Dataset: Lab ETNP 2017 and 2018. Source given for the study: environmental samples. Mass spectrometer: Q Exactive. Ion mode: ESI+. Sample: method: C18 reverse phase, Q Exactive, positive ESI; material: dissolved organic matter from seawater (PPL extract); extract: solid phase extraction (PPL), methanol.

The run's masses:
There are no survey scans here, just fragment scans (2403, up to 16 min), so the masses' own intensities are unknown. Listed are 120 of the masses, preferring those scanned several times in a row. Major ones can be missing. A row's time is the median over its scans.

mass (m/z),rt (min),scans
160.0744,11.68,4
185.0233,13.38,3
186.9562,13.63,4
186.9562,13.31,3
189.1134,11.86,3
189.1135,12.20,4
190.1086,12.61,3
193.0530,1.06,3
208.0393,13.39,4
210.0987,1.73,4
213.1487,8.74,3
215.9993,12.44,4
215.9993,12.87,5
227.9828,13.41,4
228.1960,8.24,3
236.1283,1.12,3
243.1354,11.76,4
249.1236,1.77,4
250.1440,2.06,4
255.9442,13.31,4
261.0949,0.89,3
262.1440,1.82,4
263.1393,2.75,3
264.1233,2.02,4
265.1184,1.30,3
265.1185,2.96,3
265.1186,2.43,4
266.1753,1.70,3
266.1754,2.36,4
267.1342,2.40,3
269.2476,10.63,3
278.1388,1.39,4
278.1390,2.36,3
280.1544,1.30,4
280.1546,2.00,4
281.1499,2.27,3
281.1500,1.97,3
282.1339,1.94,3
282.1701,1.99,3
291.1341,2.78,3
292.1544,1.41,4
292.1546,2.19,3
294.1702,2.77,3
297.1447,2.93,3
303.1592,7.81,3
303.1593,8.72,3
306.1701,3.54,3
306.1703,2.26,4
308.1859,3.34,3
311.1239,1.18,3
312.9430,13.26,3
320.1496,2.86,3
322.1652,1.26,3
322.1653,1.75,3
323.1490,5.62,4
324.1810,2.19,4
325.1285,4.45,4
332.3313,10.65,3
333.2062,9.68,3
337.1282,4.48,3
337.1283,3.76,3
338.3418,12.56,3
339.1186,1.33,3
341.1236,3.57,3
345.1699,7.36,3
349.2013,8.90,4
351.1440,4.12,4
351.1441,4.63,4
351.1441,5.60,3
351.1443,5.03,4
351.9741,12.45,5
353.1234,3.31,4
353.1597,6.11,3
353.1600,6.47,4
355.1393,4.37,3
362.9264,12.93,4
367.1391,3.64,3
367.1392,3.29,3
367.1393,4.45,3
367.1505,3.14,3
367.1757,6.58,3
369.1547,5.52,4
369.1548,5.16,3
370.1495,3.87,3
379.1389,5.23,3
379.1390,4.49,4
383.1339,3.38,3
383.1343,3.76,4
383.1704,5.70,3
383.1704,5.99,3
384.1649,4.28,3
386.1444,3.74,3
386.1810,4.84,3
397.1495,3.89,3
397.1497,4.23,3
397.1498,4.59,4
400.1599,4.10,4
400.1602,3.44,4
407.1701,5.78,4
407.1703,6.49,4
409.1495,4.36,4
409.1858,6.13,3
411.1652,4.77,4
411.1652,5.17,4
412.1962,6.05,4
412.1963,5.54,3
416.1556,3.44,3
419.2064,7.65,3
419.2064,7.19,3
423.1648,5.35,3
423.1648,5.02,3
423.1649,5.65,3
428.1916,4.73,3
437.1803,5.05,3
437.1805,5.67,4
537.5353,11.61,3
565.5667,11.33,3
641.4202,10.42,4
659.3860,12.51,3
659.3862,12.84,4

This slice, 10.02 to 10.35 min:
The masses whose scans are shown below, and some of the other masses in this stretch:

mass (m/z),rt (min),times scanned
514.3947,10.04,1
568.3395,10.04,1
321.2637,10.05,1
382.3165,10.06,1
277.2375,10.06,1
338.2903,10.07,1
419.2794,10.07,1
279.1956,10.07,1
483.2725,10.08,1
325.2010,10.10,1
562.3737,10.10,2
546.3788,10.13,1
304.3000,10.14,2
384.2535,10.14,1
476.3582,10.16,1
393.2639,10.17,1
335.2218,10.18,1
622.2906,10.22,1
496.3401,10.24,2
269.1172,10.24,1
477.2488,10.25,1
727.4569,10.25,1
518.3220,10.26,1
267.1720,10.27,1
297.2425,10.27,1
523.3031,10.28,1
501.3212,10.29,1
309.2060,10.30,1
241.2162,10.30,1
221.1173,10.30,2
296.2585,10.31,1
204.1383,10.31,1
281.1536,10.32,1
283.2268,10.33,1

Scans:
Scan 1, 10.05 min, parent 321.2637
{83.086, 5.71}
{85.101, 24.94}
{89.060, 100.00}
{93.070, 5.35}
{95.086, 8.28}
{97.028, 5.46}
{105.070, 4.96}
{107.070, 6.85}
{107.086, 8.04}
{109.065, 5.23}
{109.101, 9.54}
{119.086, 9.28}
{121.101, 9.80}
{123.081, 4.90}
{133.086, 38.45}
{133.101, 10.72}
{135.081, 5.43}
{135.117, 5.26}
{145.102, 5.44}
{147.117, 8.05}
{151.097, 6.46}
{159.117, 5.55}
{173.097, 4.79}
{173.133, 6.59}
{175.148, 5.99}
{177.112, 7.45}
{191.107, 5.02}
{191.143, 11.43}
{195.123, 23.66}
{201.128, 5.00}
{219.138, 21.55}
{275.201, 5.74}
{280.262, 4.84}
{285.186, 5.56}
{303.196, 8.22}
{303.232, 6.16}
[M+H]+ of C17H36O5; a weak lead is 2-[2-[2-(2-nonoxyethoxy)ethoxy]ethoxy]ethanol, CCCCCCCCCOCCOCCOCCOCCO or something close to it. Confidence 0.50. Class: Organooxygen compounds.
Chance of each structure for C17H36O5 [M+H]+: 2-[2-[2-(2-nonoxyethoxy)ethoxy]ethoxy]ethanol, CCCCCCCCCOCCOCCOCCOCCO (0.19) | none of these (0.81)
Peak assignments: 195.123: C8H19O5+ | 175.148: C13H19+ | 173.133: C13H17+ | 159.117: C12H15+ | 151.097: C6H15O4+ | 147.117: C11H15+ | 135.117: C10H15+ | 135.081: C9H11O+ | 133.101: C10H13+ | 123.081: C8H11O+ | 121.101: C9H13+ | 119.086: C9H11+ | 109.101: C8H13+ | 109.065: C7H9O+ | 107.086: C8H11+ | 107.070: C4H11O3+ | 105.070: C8H9+ | 97.028: C5H5O2+ | 95.086: C7H11+ | 93.070: C7H9+ | 85.101: C6H13+ | 83.086: C6H11+

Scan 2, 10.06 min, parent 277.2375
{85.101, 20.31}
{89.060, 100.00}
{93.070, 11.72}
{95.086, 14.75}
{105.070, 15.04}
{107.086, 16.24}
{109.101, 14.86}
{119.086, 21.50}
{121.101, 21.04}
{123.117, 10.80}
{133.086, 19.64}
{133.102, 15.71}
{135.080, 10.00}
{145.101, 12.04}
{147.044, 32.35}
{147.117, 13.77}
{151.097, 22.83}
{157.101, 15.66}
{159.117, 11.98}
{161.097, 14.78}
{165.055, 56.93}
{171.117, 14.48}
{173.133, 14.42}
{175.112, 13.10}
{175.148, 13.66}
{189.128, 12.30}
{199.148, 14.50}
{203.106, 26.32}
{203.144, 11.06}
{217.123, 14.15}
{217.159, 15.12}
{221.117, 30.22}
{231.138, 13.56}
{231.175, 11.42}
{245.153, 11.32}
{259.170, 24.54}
Composition C15H33O4+; not identified further. A better scan would help confirm this.

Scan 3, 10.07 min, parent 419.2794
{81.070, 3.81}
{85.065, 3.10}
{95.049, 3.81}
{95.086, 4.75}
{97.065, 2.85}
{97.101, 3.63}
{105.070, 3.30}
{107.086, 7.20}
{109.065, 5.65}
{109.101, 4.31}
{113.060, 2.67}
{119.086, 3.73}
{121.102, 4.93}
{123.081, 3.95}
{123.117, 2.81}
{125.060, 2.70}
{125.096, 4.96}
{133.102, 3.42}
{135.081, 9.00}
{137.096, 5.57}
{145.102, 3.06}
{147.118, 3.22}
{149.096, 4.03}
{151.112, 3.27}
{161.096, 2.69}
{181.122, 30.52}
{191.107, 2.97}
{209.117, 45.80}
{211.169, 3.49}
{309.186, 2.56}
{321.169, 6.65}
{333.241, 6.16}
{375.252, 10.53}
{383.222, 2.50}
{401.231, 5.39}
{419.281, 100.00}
[M+H]+ of C25H38O5; probably smenopyrone, CCc1oc(C(C)C(O)C(C)C2=C(C)C(=O)C(C)C(C(C)CC)O2)c(C)c(=O)c1C or a near isomer. Confidence 0.75.
Chance of each structure for C25H38O5 [M+H]+: smenopyrone, CCc1oc(C(C)C(O)C(C)C2=C(C)C(=O)C(C)C(C(C)CC)O2)c(C)c(=O)c1C (0.38) | none of these (0.62)
Peak assignments: 419.281: C25H39O5+ precursor | 211.169: C13H23O2+ | 209.117: C12H17O3+ | 191.107: C12H15O2+ | 181.122: C11H17O2+ | 161.096: C11H13O+ | 151.112: C10H15O+ | 149.096: C10H13O+ | 147.118: C11H15+ | 137.096: C9H13O+ | 135.081: C9H11O+ | 133.102: C10H13+ | 125.096: C8H13O+ | 125.060: C7H9O2+ | 123.117: C9H15+ | 123.081: C8H11O+ | 121.102: C9H13+ | 119.086: C9H11+ | 113.060: C6H9O2+ | 109.101: C8H13+ | 109.065: C7H9O+ | 107.086: C8H11+ | 105.070: C8H9+ | 97.101: C7H13+ | 97.065: C6H9O+ | 95.086: C7H11+ | 95.049: C6H7O+ | 85.065: C5H9O+ | 81.070: C6H9+

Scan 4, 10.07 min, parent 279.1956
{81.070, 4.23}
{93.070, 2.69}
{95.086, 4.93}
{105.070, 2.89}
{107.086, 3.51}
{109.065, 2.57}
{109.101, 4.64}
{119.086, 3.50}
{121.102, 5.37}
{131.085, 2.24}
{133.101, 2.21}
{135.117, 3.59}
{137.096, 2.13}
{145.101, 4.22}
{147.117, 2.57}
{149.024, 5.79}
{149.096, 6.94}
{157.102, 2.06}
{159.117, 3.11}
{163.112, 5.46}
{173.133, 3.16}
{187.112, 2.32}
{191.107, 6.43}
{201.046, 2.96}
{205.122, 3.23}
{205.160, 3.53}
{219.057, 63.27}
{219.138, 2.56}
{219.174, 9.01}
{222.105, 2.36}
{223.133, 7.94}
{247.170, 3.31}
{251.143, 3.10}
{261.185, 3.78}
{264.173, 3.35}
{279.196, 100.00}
Ion formula probably C17H27O3+.

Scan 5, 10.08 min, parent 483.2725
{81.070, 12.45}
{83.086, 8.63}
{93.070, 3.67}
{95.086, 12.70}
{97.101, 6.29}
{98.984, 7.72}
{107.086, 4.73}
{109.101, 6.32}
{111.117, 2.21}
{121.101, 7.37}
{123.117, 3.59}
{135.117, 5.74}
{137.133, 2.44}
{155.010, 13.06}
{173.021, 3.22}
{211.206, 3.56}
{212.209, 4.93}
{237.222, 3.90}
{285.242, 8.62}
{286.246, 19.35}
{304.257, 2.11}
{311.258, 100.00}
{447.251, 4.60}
Likely formula C22H43O9P ([M+H]+, ion C22H44O9P+). Confidence 0.95.
Peak assignments: 447.251: C22H40O7P+ | 311.258: C19H35O3+ | 285.242: C17H33O3+ | 155.010: C3H8O5P+ | 135.117: C10H15+ | 121.101: C9H13+ | 109.101: C8H13+ | 107.086: C8H11+ | 98.984: H4O4P+ | 97.101: C7H13+ | 95.086: C7H11+ | 83.086: C6H11+ | 81.070: C6H9+

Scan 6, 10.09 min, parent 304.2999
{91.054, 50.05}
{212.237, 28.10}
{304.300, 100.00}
[M]+ of C21H38N: Benzododecinium, CCCCCCCCCCCC[N+](C)(C)Cc1ccccc1, or an isomer much like it. Confidence 0.97.
Peak assignments: 304.300: C21H38N+ precursor | 212.237: C14H30N+ | 91.054: C7H7+

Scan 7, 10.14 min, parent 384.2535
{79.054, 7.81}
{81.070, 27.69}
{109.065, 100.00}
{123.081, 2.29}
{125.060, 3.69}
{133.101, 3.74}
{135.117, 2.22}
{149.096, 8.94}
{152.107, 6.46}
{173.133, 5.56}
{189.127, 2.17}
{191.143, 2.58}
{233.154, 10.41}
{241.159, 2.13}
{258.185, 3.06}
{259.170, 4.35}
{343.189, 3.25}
Composition C24H34NO3+; not identified further. Confidence 0.98.
Peak assignments: 259.170: C17H23O2+ | 233.154: C15H21O2+ | 173.133: C13H17+ | 152.107: C9H14NO+ | 149.096: C10H13O+ | 109.065: C7H9O+ | 81.070: C6H9+ | 79.054: C6H7+

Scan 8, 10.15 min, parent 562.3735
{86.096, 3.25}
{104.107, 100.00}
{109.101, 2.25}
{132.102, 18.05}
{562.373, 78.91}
[M+H]+ of C32H51NO7; a weak lead is LDGCC 22:6, CCC=CCC=CCC=CCC=CCC=CCC=CCCC(=O)OCC(O)COC(OCC[N+](C)(C)C)C(=O)[O-] or something close to it. Confidence 0.66.
Peak assignments: 562.373: C32H52NO7+ precursor | 132.102: C6H14NO2+ | 104.107: C5H14NO+

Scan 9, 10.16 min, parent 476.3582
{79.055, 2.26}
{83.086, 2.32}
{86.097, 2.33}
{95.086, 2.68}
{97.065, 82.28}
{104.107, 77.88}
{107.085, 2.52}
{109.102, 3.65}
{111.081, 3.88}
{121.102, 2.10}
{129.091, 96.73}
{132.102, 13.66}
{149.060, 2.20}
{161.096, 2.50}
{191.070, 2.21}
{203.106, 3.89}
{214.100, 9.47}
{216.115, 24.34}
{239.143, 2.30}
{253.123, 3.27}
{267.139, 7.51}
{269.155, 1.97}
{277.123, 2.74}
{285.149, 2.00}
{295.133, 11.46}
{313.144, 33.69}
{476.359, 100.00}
Ion formula probably C25H50NO7+. Confidence 0.54.
Peak assignments: 476.359: C25H50NO7+ precursor | 216.115: C14H16O2+• | 203.106: C13H15O2+ | 132.102: C6H14NO2+ | 129.091: C7H13O2+ | 111.081: C7H11O+ | 104.107: C5H14NO+ | 97.065: C6H9O+

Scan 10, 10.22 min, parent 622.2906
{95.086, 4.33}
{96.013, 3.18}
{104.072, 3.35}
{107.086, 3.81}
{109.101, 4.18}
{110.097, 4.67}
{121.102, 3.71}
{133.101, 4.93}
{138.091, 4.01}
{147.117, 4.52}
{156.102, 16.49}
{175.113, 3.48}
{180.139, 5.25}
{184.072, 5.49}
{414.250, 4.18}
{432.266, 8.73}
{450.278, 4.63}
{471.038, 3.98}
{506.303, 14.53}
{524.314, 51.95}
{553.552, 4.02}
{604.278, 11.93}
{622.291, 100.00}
Losses from the precursor: H3PO4 to 524.314. Small ions: 156.102 C8H14NO2+, 147.117 C11H15+, 138.091 C8H12NO+, 133.101 C10H13+, 121.102 C9H13+, 109.101 C8H13+, 107.086 C8H11+, 95.086 C7H11+. No formula scored well. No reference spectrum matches.

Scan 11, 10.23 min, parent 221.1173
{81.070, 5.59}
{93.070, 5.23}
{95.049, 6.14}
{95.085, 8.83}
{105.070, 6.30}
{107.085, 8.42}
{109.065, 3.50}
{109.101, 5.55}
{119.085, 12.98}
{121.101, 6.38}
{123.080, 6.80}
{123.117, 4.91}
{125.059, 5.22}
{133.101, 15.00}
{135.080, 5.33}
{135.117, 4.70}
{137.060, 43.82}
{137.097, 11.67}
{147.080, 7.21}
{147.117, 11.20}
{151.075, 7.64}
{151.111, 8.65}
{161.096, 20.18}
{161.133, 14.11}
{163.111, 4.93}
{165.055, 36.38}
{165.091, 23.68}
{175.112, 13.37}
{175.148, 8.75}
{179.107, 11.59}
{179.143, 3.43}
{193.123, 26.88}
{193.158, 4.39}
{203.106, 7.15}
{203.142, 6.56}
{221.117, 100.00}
Composition C13H17O3+; not identified further. A better scan would help confirm this. Confidence 0.98.
Peak assignments: 221.117: C13H17O3+ precursor | 203.106: C13H15O2+ | 193.123: C12H17O2+ | 179.107: C11H15O2+ | 175.112: C12H15O+ | 165.091: C10H13O2+ | 165.055: C9H9O3+ | 163.111: C11H15O+ | 161.096: C11H13O+ | 151.111: C10H15O+ | 151.075: C9H11O2+ | 147.117: C11H15+ | 147.080: C10H11O+ | 137.097: C9H13O+ | 137.060: C8H9O2+ | 135.117: C10H15+ | 135.080: C9H11O+ | 133.101: C10H13+ | 125.059: C7H9O2+ | 123.117: C9H15+ | 123.080: C8H11O+ | 121.101: C9H13+ | 119.085: C9H11+ | 109.101: C8H13+ | 109.065: C7H9O+ | 107.085: C8H11+ | 105.070: C8H9+ | 95.085: C7H11+ | 95.049: C6H7O+ | 93.070: C7H9+ | 81.070: C6H9+

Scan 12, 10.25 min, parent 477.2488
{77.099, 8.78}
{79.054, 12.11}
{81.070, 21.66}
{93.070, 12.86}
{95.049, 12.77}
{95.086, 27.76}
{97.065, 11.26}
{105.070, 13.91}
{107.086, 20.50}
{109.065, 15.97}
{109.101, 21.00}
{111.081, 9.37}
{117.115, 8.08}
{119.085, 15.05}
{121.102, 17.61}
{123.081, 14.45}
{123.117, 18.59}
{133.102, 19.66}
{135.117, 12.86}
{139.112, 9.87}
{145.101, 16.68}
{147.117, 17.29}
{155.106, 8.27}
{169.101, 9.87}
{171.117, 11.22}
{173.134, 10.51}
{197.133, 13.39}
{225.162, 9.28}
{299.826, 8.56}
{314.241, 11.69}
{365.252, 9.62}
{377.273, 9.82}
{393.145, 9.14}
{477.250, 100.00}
Ion formula probably C26H37O8+. Confidence 0.72.
Chance of each structure for C26H36O8 [M+H]+: Dihydrogedunic Acid, Methyl Ester, COC(=O)C1OC(=O)C2OC23C1(C)CCC1C2(C)CCC(=O)C(C)(C)C2CC(OC(C)=O)C13C (0.13) | none of these (0.87)
Peak assignments: 477.250: C26H37O8+ precursor | 197.133: C15H17+ | 173.134: C13H17+ | 171.117: C13H15+ | 169.101: C13H13+ | 147.117: C11H15+ | 139.112: C9H15O+ | 135.117: C10H15+ | 133.102: C10H13+ | 123.117: C9H15+ | 123.081: C8H11O+ | 121.102: C9H13+ | 119.085: C9H11+ | 111.081: C7H11O+ | 109.101: C8H13+ | 109.065: C7H9O+ | 107.086: C8H11+ | 105.070: C8H9+ | 97.065: C6H9O+ | 95.086: C7H11+ | 95.049: C6H7O+ | 93.070: C7H9+ | 81.070: C6H9+ | 79.054: C6H7+

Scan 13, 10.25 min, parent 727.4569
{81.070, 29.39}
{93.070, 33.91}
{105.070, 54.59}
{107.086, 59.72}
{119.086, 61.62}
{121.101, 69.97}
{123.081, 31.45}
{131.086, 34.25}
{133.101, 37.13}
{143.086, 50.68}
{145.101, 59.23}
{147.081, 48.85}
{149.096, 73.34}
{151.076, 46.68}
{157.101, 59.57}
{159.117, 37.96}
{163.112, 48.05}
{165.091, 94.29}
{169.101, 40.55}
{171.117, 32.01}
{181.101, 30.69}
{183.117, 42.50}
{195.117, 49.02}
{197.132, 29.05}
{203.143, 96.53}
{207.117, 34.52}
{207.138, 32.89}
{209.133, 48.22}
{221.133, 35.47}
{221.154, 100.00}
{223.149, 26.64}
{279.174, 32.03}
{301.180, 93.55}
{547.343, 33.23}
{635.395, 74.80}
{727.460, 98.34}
Ion formula probably C33H64N6NaO10+. This ion alone may not settle the call. Confidence 0.61.
Peak assignments: 727.460: C33H64N6NaO10+ precursor | 635.395: C26H56N6NaO10+ | 547.343: C22H48N6NaO8+ | 301.180: C19H25O3+ | 279.174: C20H23O+ | 223.149: C17H19+ | 221.154: C14H21O2+ | 221.133: C17H17+ | 209.133: C16H17+ | 207.138: C13H19O2+ | 207.117: C16H15+ | 203.143: C14H19O+ | 197.132: C15H17+ | 195.117: C15H15+ | 183.117: C14H15+ | 181.101: C14H13+ | 171.117: C13H15+ | 169.101: C13H13+ | 165.091: C10H13O2+ | 163.112: C11H15O+ | 159.117: C12H15+ | 157.101: C12H13+ | 151.076: C9H11O2+ | 149.096: C10H13O+ | 147.081: C10H11O+ | 143.086: C11H11+ | 133.101: C10H13+ | 131.086: C10H11+ | 123.081: C8H11O+ | 121.101: C9H13+ | 119.086: C9H11+ | 107.086: C8H11+ | 105.070: C8H9+ | 93.070: C7H9+ | 81.070: C6H9+

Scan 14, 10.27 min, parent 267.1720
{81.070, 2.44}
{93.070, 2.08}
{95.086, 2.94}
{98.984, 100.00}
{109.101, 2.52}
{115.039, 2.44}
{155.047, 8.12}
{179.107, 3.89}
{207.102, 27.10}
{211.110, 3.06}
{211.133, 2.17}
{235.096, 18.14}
Tentatively Tributyl phosphate, CCCCOP(=O)(OCCCC)OCCCC (C12H27O4P, [M+H]+). Confidence 0.63. Class: Organic phosphoric acids and derivatives.
Chance of each structure for C12H27O4P [M+H]+: Tributyl phosphate, CCCCOP(=O)(OCCCC)OCCCC (0.63) | Triisobutyl phosphate, CC(C)COP(=O)(OCC(C)C)OCC(C)C (0.08) | none of these (0.29)
Peak assignments: 155.047: C4H12O4P+ | 98.984: H4O4P+

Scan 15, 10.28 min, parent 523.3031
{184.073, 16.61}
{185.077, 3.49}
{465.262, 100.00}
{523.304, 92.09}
Likely formula C30H44O6 ([M+Na]+, ion C30H44NaO6+). Confidence 0.97.
Peak assignments: 523.304: C30H44NaO6+ precursor | 465.262: C27H38NaO5+

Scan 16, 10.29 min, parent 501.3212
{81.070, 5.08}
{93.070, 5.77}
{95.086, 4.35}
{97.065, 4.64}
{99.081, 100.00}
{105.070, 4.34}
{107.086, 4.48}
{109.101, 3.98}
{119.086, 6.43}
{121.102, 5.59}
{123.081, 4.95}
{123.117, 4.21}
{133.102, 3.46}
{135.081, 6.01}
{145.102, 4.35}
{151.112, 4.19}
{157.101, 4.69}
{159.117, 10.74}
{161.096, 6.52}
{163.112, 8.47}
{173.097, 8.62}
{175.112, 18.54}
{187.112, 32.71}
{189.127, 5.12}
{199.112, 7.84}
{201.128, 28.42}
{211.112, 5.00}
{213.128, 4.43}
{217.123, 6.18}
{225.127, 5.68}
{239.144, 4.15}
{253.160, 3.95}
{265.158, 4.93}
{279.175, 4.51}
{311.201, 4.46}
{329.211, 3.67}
Appears at about the same time as scan 15, and together they fit one molecule, C30H44O6, as [M+Na]+ there and [M+H]+ here. So this ion is probably C30H45O6+.
Peak assignments: 311.201: C21H27O2+ | 279.175: C20H23O+ | 265.158: C19H21O+ | 239.144: C17H19O+ | 225.127: C16H17O+ | 217.123: C14H17O2+ | 213.128: C15H17O+ | 211.112: C15H15O+ | 201.128: C14H17O+ | 199.112: C14H15O+ | 189.127: C13H17O+ | 187.112: C13H15O+ | 175.112: C12H15O+ | 173.097: C12H13O+ | 163.112: C11H15O+ | 161.096: C11H13O+ | 159.117: C12H15+ | 157.101: C12H13+ | 151.112: C10H15O+ | 135.081: C9H11O+ | 123.117: C9H15+ | 123.081: C8H11O+ | 121.102: C9H13+ | 119.086: C9H11+ | 107.086: C8H11+ | 105.070: C8H9+ | 99.081: C6H11O+ | 97.065: C6H9O+ | 95.086: C7H11+ | 93.070: C7H9+ | 81.070: C6H9+

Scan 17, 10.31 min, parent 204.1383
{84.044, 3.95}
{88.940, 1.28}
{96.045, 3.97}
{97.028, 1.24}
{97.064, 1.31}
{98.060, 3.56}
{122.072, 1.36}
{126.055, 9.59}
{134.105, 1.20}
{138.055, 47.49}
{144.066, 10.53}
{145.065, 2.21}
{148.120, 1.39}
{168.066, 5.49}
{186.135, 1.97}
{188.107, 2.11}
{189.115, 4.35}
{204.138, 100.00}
Ion formula probably C13H18NO+.

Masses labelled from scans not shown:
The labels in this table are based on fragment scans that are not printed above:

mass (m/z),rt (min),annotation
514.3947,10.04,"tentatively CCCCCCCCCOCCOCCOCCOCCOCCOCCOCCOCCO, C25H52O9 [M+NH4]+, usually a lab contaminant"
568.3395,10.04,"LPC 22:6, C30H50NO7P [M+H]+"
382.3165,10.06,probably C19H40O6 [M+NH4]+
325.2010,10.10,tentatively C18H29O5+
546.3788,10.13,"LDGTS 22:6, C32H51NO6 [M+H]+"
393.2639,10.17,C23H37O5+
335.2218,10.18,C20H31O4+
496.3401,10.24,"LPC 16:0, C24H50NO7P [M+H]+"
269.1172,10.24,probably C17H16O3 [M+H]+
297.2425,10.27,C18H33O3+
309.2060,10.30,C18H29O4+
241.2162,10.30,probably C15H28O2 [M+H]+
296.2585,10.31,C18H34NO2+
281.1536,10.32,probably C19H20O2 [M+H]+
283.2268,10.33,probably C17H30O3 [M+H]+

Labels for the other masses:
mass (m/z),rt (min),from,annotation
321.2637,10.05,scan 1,"tentatively 2-[2-[2-(2-nonoxyethoxy)ethoxy]ethoxy]ethanol or an isomer, C17H36O5 [M+H]+, usually a lab contaminant"
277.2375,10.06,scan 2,probably C15H33O4+
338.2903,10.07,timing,"probably [M+NH4]+ of the molecule that gives 321.2637 (C17H36O5), usually a lab contaminant"
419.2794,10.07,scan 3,"likely smenopyrone or an isomer, C25H38O5 [M+H]+"
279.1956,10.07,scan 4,tentatively C17H27O3+
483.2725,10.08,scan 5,probably C22H43O9P [M+H]+
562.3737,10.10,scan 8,"tentatively LDGCC 22:6 or an isomer, C32H51NO7 [M+H]+"
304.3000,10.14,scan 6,"Benzododecinium or an isomer, C21H38N [M]+, usually a lab contaminant"
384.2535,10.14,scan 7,C24H34NO3+
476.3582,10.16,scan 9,tentatively C25H50NO7+
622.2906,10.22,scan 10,unknown
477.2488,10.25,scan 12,tentatively C26H37O8+
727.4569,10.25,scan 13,tentatively C33H64N6NaO10+
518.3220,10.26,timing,probably [M+Na]+ of the molecule that gives 496.3401 (LPC 16:0)
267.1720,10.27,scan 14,"tentatively Tributyl phosphate, C12H27O4P [M+H]+, usually a lab contaminant"
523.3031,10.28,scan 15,probably C30H44O6 [M+Na]+
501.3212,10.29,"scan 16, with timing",probably [M+H]+ of the molecule that gives 523.3031 (C30H44O6)
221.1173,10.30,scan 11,probably C13H17O3+
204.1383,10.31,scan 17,tentatively C13H18NO+

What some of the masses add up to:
- At 10.05 min, 2 masses probably come from one molecule, tentatively 2-[2-[2-(2-nonoxyethoxy)ethoxy]ethoxy]ethanol or an isomer (C17H36O5), usually a lab contaminant: 321.2637 [M+H]+ and 338.2903 [M+NH4]+.
- At 10.24 min, 2 masses probably come from one molecule, LPC 16:0 (C24H50NO7P): 496.3401 [M+H]+ and 518.3220 [M+Na]+.
- At 10.28 min, 2 masses probably come from one molecule, C30H44O6: 523.3031 [M+Na]+ and 501.3212 [M+H]+.